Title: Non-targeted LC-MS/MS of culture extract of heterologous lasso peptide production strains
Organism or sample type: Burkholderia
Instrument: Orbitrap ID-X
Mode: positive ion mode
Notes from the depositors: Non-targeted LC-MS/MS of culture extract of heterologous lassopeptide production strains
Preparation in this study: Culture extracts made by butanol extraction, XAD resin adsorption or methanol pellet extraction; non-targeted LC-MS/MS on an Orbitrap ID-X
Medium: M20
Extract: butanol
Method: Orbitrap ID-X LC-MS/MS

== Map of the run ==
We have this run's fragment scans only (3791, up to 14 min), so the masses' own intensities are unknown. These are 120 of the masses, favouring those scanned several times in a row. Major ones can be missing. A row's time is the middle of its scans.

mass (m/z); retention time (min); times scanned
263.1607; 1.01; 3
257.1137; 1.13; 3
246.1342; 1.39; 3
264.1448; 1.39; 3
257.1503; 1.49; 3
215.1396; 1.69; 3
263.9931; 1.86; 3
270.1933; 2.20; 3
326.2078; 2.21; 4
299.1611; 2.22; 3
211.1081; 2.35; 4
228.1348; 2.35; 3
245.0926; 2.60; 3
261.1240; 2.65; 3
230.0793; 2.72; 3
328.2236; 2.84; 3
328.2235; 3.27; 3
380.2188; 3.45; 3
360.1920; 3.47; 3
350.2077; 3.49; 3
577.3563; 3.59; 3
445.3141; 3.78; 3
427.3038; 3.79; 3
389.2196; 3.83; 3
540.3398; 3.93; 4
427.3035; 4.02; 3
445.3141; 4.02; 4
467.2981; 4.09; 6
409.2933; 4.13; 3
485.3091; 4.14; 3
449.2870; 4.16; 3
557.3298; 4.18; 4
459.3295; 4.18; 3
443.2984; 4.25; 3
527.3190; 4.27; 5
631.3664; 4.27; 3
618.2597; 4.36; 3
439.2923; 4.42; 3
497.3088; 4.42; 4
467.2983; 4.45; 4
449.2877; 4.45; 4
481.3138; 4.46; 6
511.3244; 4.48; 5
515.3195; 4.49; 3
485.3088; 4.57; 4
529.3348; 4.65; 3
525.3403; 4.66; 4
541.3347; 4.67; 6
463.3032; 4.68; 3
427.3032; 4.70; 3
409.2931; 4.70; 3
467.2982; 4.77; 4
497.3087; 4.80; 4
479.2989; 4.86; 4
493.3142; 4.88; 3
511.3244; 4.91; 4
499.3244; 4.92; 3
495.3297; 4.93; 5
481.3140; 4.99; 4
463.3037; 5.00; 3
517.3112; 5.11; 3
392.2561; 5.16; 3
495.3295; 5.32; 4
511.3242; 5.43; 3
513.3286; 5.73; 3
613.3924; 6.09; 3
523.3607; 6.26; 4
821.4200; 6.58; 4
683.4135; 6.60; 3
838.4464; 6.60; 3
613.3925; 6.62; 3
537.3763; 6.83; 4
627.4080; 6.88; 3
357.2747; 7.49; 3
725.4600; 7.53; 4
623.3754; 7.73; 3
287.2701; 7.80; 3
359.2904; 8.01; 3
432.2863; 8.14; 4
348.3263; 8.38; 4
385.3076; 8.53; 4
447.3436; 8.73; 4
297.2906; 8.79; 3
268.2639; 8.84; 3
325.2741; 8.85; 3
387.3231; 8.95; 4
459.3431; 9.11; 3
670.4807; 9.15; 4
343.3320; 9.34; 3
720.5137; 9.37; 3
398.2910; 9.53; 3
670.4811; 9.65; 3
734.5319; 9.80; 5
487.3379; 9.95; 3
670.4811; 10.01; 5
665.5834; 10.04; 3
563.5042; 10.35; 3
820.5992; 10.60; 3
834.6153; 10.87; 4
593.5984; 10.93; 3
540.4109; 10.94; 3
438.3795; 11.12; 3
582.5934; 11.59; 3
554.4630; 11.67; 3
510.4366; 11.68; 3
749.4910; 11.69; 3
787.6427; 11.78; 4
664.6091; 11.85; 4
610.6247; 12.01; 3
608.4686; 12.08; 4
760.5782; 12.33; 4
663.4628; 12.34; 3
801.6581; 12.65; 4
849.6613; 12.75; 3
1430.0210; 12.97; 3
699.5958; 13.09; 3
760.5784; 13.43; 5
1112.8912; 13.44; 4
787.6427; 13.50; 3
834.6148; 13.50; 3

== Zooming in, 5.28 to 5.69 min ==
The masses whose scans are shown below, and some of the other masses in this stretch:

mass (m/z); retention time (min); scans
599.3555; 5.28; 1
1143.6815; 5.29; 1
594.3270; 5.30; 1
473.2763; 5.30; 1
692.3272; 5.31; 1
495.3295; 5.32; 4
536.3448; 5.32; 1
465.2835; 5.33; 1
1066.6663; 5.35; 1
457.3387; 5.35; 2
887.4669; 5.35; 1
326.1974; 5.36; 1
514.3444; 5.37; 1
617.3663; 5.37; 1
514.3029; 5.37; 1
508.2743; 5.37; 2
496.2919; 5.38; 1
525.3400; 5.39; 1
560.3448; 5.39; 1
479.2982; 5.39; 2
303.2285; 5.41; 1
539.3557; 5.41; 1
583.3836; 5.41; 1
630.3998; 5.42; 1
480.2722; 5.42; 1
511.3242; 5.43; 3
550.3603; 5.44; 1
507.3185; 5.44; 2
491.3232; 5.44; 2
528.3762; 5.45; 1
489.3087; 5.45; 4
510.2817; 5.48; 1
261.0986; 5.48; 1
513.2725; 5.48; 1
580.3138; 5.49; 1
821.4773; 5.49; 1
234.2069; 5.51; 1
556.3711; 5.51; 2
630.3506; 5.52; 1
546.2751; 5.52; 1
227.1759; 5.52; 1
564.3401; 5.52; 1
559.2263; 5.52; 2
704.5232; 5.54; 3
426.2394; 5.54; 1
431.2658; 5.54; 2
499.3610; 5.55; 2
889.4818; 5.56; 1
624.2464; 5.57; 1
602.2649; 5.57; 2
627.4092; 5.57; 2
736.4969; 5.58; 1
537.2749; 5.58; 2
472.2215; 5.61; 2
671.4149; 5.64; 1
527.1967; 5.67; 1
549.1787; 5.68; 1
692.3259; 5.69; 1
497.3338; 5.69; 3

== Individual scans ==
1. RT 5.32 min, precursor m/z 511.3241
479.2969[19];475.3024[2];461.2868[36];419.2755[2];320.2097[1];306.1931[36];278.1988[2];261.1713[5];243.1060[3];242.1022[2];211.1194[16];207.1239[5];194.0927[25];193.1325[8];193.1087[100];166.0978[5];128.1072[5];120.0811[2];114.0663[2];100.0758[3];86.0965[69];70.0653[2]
Mass differences fit CH4O to 479.2969. By mass alone: 86.0965 C5H12N+.

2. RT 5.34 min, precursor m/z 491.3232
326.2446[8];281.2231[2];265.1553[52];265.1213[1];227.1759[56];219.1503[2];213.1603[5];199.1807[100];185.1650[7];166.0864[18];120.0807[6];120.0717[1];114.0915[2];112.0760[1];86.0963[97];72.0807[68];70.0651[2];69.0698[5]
C26H43N4O5+; most likely C26H42N4O5 as [M+H]+. No structure assigned. Estimated probability 0.99.
Chance of each structure for C26H42N4O5 [M+H]+: CC(C)CC(N)C(=O)NC(CC(C)C)C(=O)NC(C(=O)NC(Cc1ccccc1)C(=O)O)C(C)C (0.13); CCC(C)C(NC(=O)C(N)CC(C)C)C(=O)NC(C(=O)NC(Cc1ccccc1)C(=O)O)C(C)C (in silico) (0.03); something else (0.84)
Assigned peaks: 69.0698 = C5H9+; 72.0807 = C4H10N+; 86.0963 = C5H12N+; 120.0807 = C8H10N+; 166.0864 = C9H12NO2+; 185.1650 = C10H21N2O+; 199.1807 = C11H23N2O+; 213.1603 = C11H21N2O2+; 227.1759 = C12H23N2O2+; 265.1553 = C14H21N2O3+; 326.2446 = C17H32N3O3+

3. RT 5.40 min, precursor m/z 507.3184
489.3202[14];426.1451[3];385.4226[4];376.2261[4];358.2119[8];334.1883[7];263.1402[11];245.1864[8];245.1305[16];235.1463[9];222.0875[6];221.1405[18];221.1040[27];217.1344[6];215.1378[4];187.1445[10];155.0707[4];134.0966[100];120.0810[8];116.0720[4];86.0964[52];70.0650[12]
C26H43N4O6+; most likely C26H42N4O6 as [M+H]+. No structure assigned. Estimated probability 0.78.
Assigned peaks: 70.0650 = C4H8N+; 86.0964 = C5H12N+; 120.0810 = C8H10N+; 134.0966 = C9H12N+; 187.1445 = C9H19N2O2+; 217.1344 = C13H17N2O+; 221.1040 = C10H13N4O2+; 222.0875 = C10H12N3O3+; 245.1864 = C12H25N2O3+; 263.1402 = C14H19N2O3+; 358.2119 = C20H28N3O3+; 376.2261 = C25H30NO2+

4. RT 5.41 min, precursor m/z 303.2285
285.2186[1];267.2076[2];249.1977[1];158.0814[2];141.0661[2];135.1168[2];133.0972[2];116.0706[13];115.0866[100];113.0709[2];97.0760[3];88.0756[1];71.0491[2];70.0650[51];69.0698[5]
[M+H]+ of C15H30N2O4. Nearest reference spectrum 3-hydroxydecanoyl ornithine, CCCCCCCC(O)CC(=O)NC(CCCN)C(=O)O; the fit is partial, so an isomer is as likely.
Assigned peaks: 69.0698 = C5H9+; 70.0650 = C4H8N+; 113.0709 = C5H9N2O+; 115.0866 = C5H11N2O+; 116.0706 = C5H10NO2+; 133.0972 = C5H13N2O2+; 135.1168 = C10H15+; 267.2076 = C15H27N2O2+ (loss of 2 H2O)

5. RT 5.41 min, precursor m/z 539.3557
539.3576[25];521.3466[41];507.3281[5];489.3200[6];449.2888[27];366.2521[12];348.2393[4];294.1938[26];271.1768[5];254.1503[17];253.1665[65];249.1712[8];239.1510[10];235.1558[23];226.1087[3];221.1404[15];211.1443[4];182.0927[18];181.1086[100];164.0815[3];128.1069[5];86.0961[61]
By mass alone: 128.1069 C7H14NO+, 86.0961 C5H12N+.

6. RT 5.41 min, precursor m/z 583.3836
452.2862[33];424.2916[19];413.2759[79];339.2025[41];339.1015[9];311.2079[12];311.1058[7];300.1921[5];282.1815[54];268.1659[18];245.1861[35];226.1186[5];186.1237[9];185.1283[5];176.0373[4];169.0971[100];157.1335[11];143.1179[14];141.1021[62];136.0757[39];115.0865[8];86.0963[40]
C28H51N6O7+; most likely C28H50N6O7 as [M+H]+. No structure assigned. Estimated probability 1.00.
Assigned peaks: 86.0963 = C5H12N+; 115.0865 = C5H11N2O+; 136.0757 = C8H10NO+; 141.1021 = C7H13N2O+; 143.1179 = C7H15N2O+; 157.1335 = C8H17N2O+; 169.0971 = C8H13N2O2+; 185.1283 = C9H17N2O2+; 186.1237 = C8H16N3O2+; 226.1186 = C10H16N3O3+; 245.1861 = C12H25N2O3+; 268.1659 = C13H22N3O3+; 282.1815 = C14H24N3O3+; 300.1921 = C14H26N3O4+; 311.1058 = C22H15O2+; 311.2079 = C15H27N4O3+; 339.2025 = C16H27N4O4+; 413.2759 = C20H37N4O5+; 424.2916 = C21H38N5O4+; 452.2862 = C22H38N5O5+

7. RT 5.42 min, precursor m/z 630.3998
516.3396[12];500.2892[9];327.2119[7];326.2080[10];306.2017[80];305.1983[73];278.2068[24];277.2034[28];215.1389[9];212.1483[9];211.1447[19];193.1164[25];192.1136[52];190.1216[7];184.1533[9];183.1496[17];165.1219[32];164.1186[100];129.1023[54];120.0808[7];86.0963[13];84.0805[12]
By mass alone: 129.1023 C6H13N2O+, 120.0808 C8H10N+, 86.0963 C5H12N+, 84.0805 C5H10N+.

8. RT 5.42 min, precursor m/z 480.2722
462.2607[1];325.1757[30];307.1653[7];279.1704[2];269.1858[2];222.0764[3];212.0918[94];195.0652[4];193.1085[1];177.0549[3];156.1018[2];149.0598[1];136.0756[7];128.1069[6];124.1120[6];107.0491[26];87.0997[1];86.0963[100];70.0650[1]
Tentative composition C24H43KNO6+. This ion alone may not settle the call. Estimated probability 0.57.
Assigned peaks: 86.0963 = C5H12N+; 107.0491 = C7H7O+; 124.1120 = C8H14N+; 128.1069 = C7H14NO+; 136.0756 = C8H10NO+; 212.0918 = C10H14NO4+

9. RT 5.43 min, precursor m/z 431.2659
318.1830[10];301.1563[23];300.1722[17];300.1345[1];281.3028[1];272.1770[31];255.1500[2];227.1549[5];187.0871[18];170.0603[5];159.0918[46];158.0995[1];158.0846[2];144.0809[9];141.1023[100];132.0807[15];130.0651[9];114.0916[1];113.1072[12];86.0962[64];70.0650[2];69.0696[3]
C23H35N4O4+; most likely C23H34N4O4 as [M+H]+. No structure assigned. Estimated probability 1.00.
Chance of each structure for C23H34N4O4 [M+H]+: CCC(C)C(N)C(=O)NC(Cc1c[nH]c2ccccc12)C(=O)NC(C(=O)O)C(C)CC (0.06); CCC(C)C(NC(=O)C(Cc1c[nH]c2ccccc12)NC(=O)C(N)CC(C)C)C(=O)O (0.04); something else (0.90)
Assigned peaks: 86.0962 = C5H12N+; 113.1072 = C6H13N2+; 130.0651 = C9H8N+; 132.0807 = C9H10N+; 141.1023 = C7H13N2O+; 144.0809 = C10H10N+; 159.0918 = C10H11N2+; 170.0603 = C11H8NO+; 187.0871 = C11H11N2O+; 227.1549 = C15H19N2+; 300.1722 = C19H24O3+•; 301.1563 = C20H19N3+•

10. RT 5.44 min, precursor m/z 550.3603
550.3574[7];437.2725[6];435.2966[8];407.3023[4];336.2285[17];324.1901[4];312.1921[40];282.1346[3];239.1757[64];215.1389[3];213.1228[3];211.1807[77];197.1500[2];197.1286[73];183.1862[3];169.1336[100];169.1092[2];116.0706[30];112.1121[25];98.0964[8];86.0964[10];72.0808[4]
C28H48N5O6+; most likely C28H47N5O6 as [M+H]+. No structure assigned. Estimated probability 0.95. Likely class: Carboxylic acids and derivatives.
Assigned peaks: 86.0964 = C5H12N+; 98.0964 = C6H12N+; 112.1121 = C7H14N+; 116.0706 = C5H10NO2+; 169.1336 = C9H17N2O+; 197.1286 = C10H17N2O2+; 211.1807 = C12H23N2O+; 239.1757 = C13H23N2O2+; 312.1921 = C15H26N3O4+; 336.2285 = C18H30N3O3+; 435.2966 = C23H39N4O4+; 550.3574 = precursor

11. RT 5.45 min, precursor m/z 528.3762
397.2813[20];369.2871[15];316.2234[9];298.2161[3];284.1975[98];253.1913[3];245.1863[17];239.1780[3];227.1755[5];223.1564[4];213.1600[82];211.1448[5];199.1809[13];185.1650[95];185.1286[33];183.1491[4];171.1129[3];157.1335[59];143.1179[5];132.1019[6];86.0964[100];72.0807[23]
C26H50N5O6+; most likely C26H49N5O6 as [M+H]+. No structure assigned. Estimated probability 0.97.
Assigned peaks: 72.0807 = C4H10N+; 86.0964 = C5H12N+; 132.1019 = C6H14NO2+; 143.1179 = C7H15N2O+; 157.1335 = C8H17N2O+; 183.1491 = C10H19N2O+; 185.1286 = C9H17N2O2+; 185.1650 = C10H21N2O+; 199.1809 = C11H23N2O+; 211.1448 = C11H19N2O2+; 213.1600 = C11H21N2O2+; 227.1755 = C12H23N2O2+; 245.1863 = C12H25N2O3+; 284.1975 = C14H26N3O3+; 316.2234 = C15H30N3O4+; 369.2871 = C19H37N4O3+; 397.2813 = C20H37N4O4+

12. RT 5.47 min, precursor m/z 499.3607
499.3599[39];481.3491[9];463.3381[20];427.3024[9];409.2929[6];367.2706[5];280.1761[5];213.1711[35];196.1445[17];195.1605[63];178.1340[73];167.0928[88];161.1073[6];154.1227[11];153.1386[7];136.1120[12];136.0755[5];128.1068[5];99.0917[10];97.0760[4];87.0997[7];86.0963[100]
C24H47N6O5+; most likely C24H46N6O5 as [M+H]+. No structure assigned. Estimated probability 0.76.
Assigned peaks: 86.0963 = C5H12N+; 99.0917 = C5H11N2+; 128.1068 = C7H14NO+; 136.0755 = C8H10NO+; 136.1120 = C9H14N+; 153.1386 = C9H17N2+; 154.1227 = C9H16NO+; 161.1073 = C10H13N2+; 167.0928 = C7H11N4O+; 178.1340 = C10H16N3+; 195.1605 = C10H19N4+; 196.1445 = C10H18N3O+; 213.1711 = C10H21N4O+; 280.1761 = C13H22N5O2+; 367.2706 = C19H35N4O3+; 409.2929 = C20H37N6O3+ (loss of C4H10O2); 427.3024 = C20H39N6O4+ (loss of C4H8O); 463.3381 = C24H43N6O3+ (loss of 2 H2O); 481.3491 = C24H45N6O4+ (loss of H2O); 499.3599 = precursor

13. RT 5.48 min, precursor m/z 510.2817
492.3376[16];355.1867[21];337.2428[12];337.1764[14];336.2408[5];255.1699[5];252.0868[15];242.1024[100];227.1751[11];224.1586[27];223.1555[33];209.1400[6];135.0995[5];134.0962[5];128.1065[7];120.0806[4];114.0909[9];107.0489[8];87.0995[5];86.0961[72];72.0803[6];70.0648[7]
By mass alone: 134.0962 C9H12N+, 86.0961 C5H12N+, 72.0803 C4H10N+, 70.0648 C4H8N+.

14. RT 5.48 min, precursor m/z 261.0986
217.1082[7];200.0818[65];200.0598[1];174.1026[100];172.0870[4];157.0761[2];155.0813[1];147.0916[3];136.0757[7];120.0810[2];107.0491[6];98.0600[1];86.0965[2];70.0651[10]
C12H13N4O3+; most likely C12H12N4O3 as [M+H]+. No structure assigned. Estimated probability 0.77.
Assigned peaks: 70.0651 = C4H8N+; 107.0491 = C7H7O+; 136.0757 = C8H10NO+; 174.1026 = C10H12N3+ (loss of C2HNO3); 200.0818 = C11H10N3O+ (loss of CH3NO2); 217.1082 = C11H13N4O+ (loss of CO2)

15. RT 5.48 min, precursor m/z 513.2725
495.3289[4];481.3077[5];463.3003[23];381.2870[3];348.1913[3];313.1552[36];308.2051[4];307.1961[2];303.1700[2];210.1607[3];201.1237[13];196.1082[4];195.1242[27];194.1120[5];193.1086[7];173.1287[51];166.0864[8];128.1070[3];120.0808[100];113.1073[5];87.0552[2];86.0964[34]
C27H37N4O6+; most likely C27H36N4O6 as [M+H]+. No structure assigned. Estimated probability 0.95. Likely class: Polypeptides.
Chance of each structure for C27H36N4O6 [M+H]+: CC(C)CC(NC(=O)C(N)CO)C(=O)NC(Cc1ccccc1)C(=O)NC(Cc1ccccc1)C(=O)O (in silico) (0.08); CCC(C)C(NC(=O)C(N)CO)C(=O)NC(Cc1ccccc1)C(=O)NC(Cc1ccccc1)C(=O)O (in silico) (0.04); something else (0.88)
Assigned peaks: 86.0964 = C5H12N+; 113.1073 = C6H13N2+; 120.0808 = C8H10N+; 166.0864 = C9H12NO2+; 173.1287 = C8H17N2O2+; 193.1086 = C9H13N4O+; 195.1242 = C9H15N4O+; 201.1237 = C9H17N2O3+; 313.1552 = C18H21N2O3+

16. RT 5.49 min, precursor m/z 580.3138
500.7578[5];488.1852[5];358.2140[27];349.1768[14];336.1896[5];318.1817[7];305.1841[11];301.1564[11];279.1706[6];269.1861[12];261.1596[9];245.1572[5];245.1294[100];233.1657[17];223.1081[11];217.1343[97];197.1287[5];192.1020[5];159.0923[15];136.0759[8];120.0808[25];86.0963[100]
C31H42N5O6+; most likely C31H41N5O6 as [M+H]+. No structure assigned. Estimated probability 0.91.
Assigned peaks: 86.0963 = C5H12N+; 120.0808 = C8H10N+; 136.0759 = C8H10NO+; 159.0923 = C10H11N2+; 192.1020 = C11H14NO2+; 197.1287 = C10H17N2O2+; 217.1343 = C13H17N2O+; 223.1081 = C11H15N2O3+; 233.1657 = C14H21N2O+; 245.1294 = C14H17N2O2+; 261.1596 = C15H21N2O2+; 269.1861 = C14H25N2O3+; 279.1706 = C15H23N2O3+; 301.1564 = C20H19N3+•; 318.1817 = C17H24N3O3+; 349.1768 = C18H25N2O5+

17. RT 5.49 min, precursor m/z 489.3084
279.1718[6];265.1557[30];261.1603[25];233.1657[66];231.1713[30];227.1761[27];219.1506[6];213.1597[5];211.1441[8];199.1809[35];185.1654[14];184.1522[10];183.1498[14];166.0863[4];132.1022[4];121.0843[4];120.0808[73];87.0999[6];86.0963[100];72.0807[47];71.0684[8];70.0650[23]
C26H41N4O5+; most likely C26H40N4O5 as [M+H]+. No structure assigned. Estimated probability 0.78.
Assigned peaks: 70.0650 = C4H8N+; 72.0807 = C4H10N+; 86.0963 = C5H12N+; 120.0808 = C8H10N+; 166.0863 = C9H12NO2+; 183.1498 = C10H19N2O+; 185.1654 = C10H21N2O+; 199.1809 = C11H23N2O+; 211.1441 = C11H19N2O2+; 213.1597 = C11H21N2O2+; 227.1761 = C12H23N2O2+; 231.1713 = C11H23N2O3+; 233.1657 = C14H21N2O+; 261.1603 = C15H21N2O2+; 265.1557 = C14H21N2O3+

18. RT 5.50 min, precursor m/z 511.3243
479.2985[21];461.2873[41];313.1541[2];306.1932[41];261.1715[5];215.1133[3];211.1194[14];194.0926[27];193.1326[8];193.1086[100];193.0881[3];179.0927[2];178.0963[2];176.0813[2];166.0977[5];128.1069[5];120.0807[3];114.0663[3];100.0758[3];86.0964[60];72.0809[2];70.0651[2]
Mass differences fit CH4O to 479.2985. By mass alone: 86.0964 C5H12N+.

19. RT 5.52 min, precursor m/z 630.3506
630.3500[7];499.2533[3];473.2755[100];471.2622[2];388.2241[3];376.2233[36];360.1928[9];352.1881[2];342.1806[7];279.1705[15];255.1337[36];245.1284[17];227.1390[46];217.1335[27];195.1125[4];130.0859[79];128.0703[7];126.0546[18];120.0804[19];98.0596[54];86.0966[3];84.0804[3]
C32H48N5O8+; most likely C32H47N5O8 as [M+H]+. No structure assigned. Estimated probability 0.99. Likely class: Polypeptides.
Assigned peaks: 98.0596 = C5H8NO+; 120.0804 = C8H10N+; 126.0546 = C6H8NO2+; 128.0703 = C6H10NO2+; 130.0859 = C6H12NO2+; 217.1335 = C13H17N2O+; 227.1390 = C11H19N2O3+; 245.1284 = C14H17N2O2+; 255.1337 = C12H19N2O4+; 279.1705 = C15H23N2O3+; 342.1806 = C19H24N3O3+; 360.1928 = C19H26N3O4+; 376.2233 = C20H30N3O4+; 473.2755 = C25H37N4O5+; 630.3500 = precursor

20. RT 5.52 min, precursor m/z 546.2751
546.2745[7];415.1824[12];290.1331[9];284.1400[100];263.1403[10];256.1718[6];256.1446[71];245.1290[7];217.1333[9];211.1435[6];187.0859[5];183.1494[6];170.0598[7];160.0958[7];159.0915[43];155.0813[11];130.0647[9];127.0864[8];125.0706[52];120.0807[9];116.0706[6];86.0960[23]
C27H40N5O5S+; most likely C27H39N5O5S as [M+H]+. No structure assigned. Estimated probability 0.99. Likely class: Polypeptides.
Assigned peaks: 86.0960 = C5H12N+; 116.0706 = C5H10NO2+; 120.0807 = C8H10N+; 125.0706 = C6H9N2O+; 127.0864 = C6H11N2O+; 130.0647 = C9H8N+; 155.0813 = C7H11N2O2+; 159.0915 = C10H11N2+; 183.1494 = C10H19N2O+; 187.0859 = C11H11N2O+; 211.1435 = C11H19N2O2+; 217.1333 = C13H17N2O+; 245.1290 = C14H17N2O2+; 290.1331 = C15H20N3OS+; 546.2745 = precursor

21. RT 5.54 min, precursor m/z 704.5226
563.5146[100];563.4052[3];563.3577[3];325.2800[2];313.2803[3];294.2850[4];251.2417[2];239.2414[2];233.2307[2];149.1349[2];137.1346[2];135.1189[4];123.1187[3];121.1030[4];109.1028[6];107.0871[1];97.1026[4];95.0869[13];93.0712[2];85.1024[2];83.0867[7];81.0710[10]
Ion formula C38H75NO8P+; adduct and structure open. Estimated probability 0.91.
Assigned peaks: 563.5146 = C33H72O4P+

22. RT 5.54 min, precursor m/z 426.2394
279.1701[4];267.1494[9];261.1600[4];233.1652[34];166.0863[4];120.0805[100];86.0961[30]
C24H32N3O4+; most likely C24H31N3O4 as [M+H]+. No structure assigned. Estimated probability 1.00.
Chance of each structure for C24H31N3O4 [M+H]+: Phe-Leu-Phe, CC(C)CC(NC(=O)C(N)Cc1ccccc1)C(=O)NC(Cc1ccccc1)C(=O)O (0.25); Leu-Phe-Phe, CC(C)CC(N)C(=O)NC(Cc1ccccc1)C(=O)NC(Cc1ccccc1)C(=O)O (0.14); Phe-Phe-Leu, CC(C)CC(NC(=O)C(Cc1ccccc1)NC(=O)C(N)Cc1ccccc1)C(=O)O (0.04); Phe-Ile-Phe, CCC(C)C(NC(=O)C(N)Cc1ccccc1)C(=O)NC(Cc1ccccc1)C(=O)O (0.03); something else (0.54)
Assigned peaks: 86.0961 = C5H12N+; 120.0805 = C8H10N+; 233.1652 = C14H21N2O+; 261.1600 = C15H21N2O2+; 267.1494 = C17H19N2O+

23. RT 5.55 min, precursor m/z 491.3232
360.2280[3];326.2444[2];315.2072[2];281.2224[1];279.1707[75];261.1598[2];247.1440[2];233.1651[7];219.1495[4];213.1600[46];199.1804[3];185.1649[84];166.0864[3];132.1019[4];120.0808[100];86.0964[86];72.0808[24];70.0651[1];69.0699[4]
[M+H]+ of C26H42N4O5; a weak lead is CC(C)CC(N)C(=O)NC(CC(C)C)C(=O)NC(C(=O)NC(Cc1ccccc1)C(=O)O)C(C)C or something close to it. Estimated probability 0.53. Likely class: Polypeptides.
Assigned peaks: 72.0808 = C4H10N+; 86.0964 = C5H12N+; 120.0808 = C8H10N+; 185.1649 = C10H21N2O+; 213.1600 = C11H21N2O2+; 219.1495 = C13H19N2O+; 233.1651 = C14H21N2O+; 279.1707 = C15H23N2O3+

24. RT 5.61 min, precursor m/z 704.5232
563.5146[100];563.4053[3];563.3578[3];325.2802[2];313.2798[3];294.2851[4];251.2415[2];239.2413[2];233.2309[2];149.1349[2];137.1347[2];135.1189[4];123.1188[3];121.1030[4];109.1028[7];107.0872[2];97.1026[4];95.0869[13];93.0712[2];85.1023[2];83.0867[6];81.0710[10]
Ion formula C38H75NO8P+; adduct and structure open. Estimated probability 0.91.
Assigned peaks: 563.5146 = C33H72O4P+

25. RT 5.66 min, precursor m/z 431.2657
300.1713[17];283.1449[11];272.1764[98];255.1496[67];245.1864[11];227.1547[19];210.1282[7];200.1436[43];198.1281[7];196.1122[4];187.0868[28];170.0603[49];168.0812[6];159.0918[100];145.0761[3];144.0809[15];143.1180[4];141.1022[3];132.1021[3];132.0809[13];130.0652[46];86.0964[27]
[M+H]+ of C23H34N4O4; a weak lead is CCC(C)C(NC(=O)C(N)Cc1c[nH]c2ccccc12)C(=O)NC(CC(C)C)C(=O)O or something close to it. Estimated probability 0.53.
Chance of each structure for C23H34N4O4 [M+H]+: CCC(C)C(NC(=O)C(N)Cc1c[nH]c2ccccc12)C(=O)NC(CC(C)C)C(=O)O (0.13); CCC(C)C(NC(=O)C(CC(C)C)NC(=O)C(N)Cc1c[nH]c2ccccc12)C(=O)O (0.11); CCC(C)C(NC(=O)C(NC(=O)C(N)Cc1c[nH]c2ccccc12)C(C)CC)C(=O)O (0.09); CC(C)CC(NC(=O)C(CC(C)C)NC(=O)C(N)Cc1c[nH]c2ccccc12)C(=O)O (0.09); something else (0.58)
Assigned peaks: 86.0964 = C5H12N+; 130.0652 = C9H8N+; 132.0809 = C9H10N+; 144.0809 = C10H10N+; 159.0918 = C10H11N2+; 168.0812 = C12H10N+; 170.0603 = C11H8NO+; 187.0868 = C11H11N2O+; 196.1122 = C14H14N+; 198.1281 = C14H16N+; 200.1436 = C14H18N+; 210.1282 = C15H16N+; 227.1547 = C15H19N2+; 245.1864 = C12H25N2O3+; 255.1496 = C16H19N2O+; 272.1764 = C16H22N3O+; 283.1449 = C17H19N2O2+; 300.1713 = C17H22N3O2+

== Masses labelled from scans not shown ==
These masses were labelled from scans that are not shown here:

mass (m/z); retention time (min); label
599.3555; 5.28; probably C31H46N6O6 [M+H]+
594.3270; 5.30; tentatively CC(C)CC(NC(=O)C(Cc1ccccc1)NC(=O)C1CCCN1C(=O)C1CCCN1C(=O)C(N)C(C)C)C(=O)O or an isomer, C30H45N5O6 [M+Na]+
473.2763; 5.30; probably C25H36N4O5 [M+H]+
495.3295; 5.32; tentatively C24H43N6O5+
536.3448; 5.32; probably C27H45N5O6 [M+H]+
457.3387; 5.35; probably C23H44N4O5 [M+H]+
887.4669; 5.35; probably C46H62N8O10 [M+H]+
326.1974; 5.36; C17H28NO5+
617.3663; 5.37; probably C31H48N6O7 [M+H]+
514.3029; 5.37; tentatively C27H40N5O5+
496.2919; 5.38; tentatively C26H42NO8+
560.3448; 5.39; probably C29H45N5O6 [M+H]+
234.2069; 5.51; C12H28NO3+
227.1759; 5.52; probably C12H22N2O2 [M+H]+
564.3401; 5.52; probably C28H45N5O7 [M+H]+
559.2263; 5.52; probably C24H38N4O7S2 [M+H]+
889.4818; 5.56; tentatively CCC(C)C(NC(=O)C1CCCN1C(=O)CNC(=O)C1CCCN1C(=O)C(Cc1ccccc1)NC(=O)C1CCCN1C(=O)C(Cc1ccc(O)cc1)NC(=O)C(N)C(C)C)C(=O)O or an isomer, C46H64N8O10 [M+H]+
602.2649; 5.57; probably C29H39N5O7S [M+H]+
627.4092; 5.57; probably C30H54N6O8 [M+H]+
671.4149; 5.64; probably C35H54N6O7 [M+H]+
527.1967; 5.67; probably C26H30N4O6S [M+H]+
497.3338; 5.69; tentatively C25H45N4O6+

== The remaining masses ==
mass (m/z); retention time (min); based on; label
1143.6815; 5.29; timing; probably [2M+H]+ of the molecule that gives 594.3270 (C30H45N5O6)
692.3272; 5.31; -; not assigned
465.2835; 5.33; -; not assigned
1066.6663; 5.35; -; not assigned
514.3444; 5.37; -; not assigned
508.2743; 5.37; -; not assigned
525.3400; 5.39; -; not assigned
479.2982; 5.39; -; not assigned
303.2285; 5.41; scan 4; tentatively 3-hydroxydecanoyl ornithine or an isomer, C15H30N2O4 [M+H]+
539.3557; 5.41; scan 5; not assigned
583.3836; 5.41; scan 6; probably C28H50N6O7 [M+H]+
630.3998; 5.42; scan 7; not assigned
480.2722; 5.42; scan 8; tentatively C24H43KNO6+
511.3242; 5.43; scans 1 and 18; not assigned
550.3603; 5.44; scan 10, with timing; probably C28H47N5O6 [M+H]+, though it may just be [M+Na]+ of the molecule that gives 528.3762 (C26H49N5O6)
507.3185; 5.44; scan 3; probably C26H42N4O6 [M+H]+
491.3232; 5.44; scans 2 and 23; tentatively CC(C)CC(N)C(=O)NC(CC(C)C)C(=O)NC(C(=O)NC(Cc1ccccc1)C(=O)O)C(C)C or an isomer, C26H42N4O5 [M+H]+
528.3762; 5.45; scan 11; probably C26H49N5O6 [M+H]+
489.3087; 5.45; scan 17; probably C26H40N4O5 [M+H]+
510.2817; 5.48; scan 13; not assigned
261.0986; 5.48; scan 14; probably C12H12N4O3 [M+H]+
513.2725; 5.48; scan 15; probably C27H36N4O6 [M+H]+
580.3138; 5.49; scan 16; probably C31H41N5O6 [M+H]+
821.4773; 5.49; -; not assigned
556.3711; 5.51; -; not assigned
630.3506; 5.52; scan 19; probably C32H47N5O8 [M+H]+
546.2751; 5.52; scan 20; probably C27H39N5O5S [M+H]+
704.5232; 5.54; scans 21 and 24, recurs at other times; C38H75NO8P+ (perhaps background, or a peak's tail)
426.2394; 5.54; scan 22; probably C24H31N3O4 [M+H]+
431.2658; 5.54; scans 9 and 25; tentatively CCC(C)C(NC(=O)C(N)Cc1c[nH]c2ccccc12)C(=O)NC(CC(C)C)C(=O)O or an isomer, C23H34N4O4 [M+H]+
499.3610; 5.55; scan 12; probably C24H46N6O5 [M+H]+
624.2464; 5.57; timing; probably [M+Na]+ of the molecule that gives 602.2649 (C29H39N5O7S)
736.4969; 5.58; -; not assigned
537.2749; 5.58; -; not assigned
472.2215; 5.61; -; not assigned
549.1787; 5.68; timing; probably [M+Na]+ of the molecule that gives 527.1967 (C26H30N4O6S)
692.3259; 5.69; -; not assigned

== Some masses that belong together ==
- At 5.30 min, 2 masses probably come from one molecule, tentatively CC(C)CC(NC(=O)C(Cc1ccccc1)NC(=O)C1CCCN1C(=O)C1CCCN1C(=O)C(N)C(C)C)C(=O)O or an isomer (C30H45N5O6): 594.3270 [M+Na]+ and 1143.6815 [2M+H]+.
- At 5.57 min, 2 masses probably come from one molecule, C29H39N5O7S: 602.2649 [M+H]+ and 624.2464 [M+Na]+.
- At 5.67 min, 2 masses probably come from one molecule, C26H30N4O6S: 527.1967 [M+H]+ and 549.1787 [M+Na]+.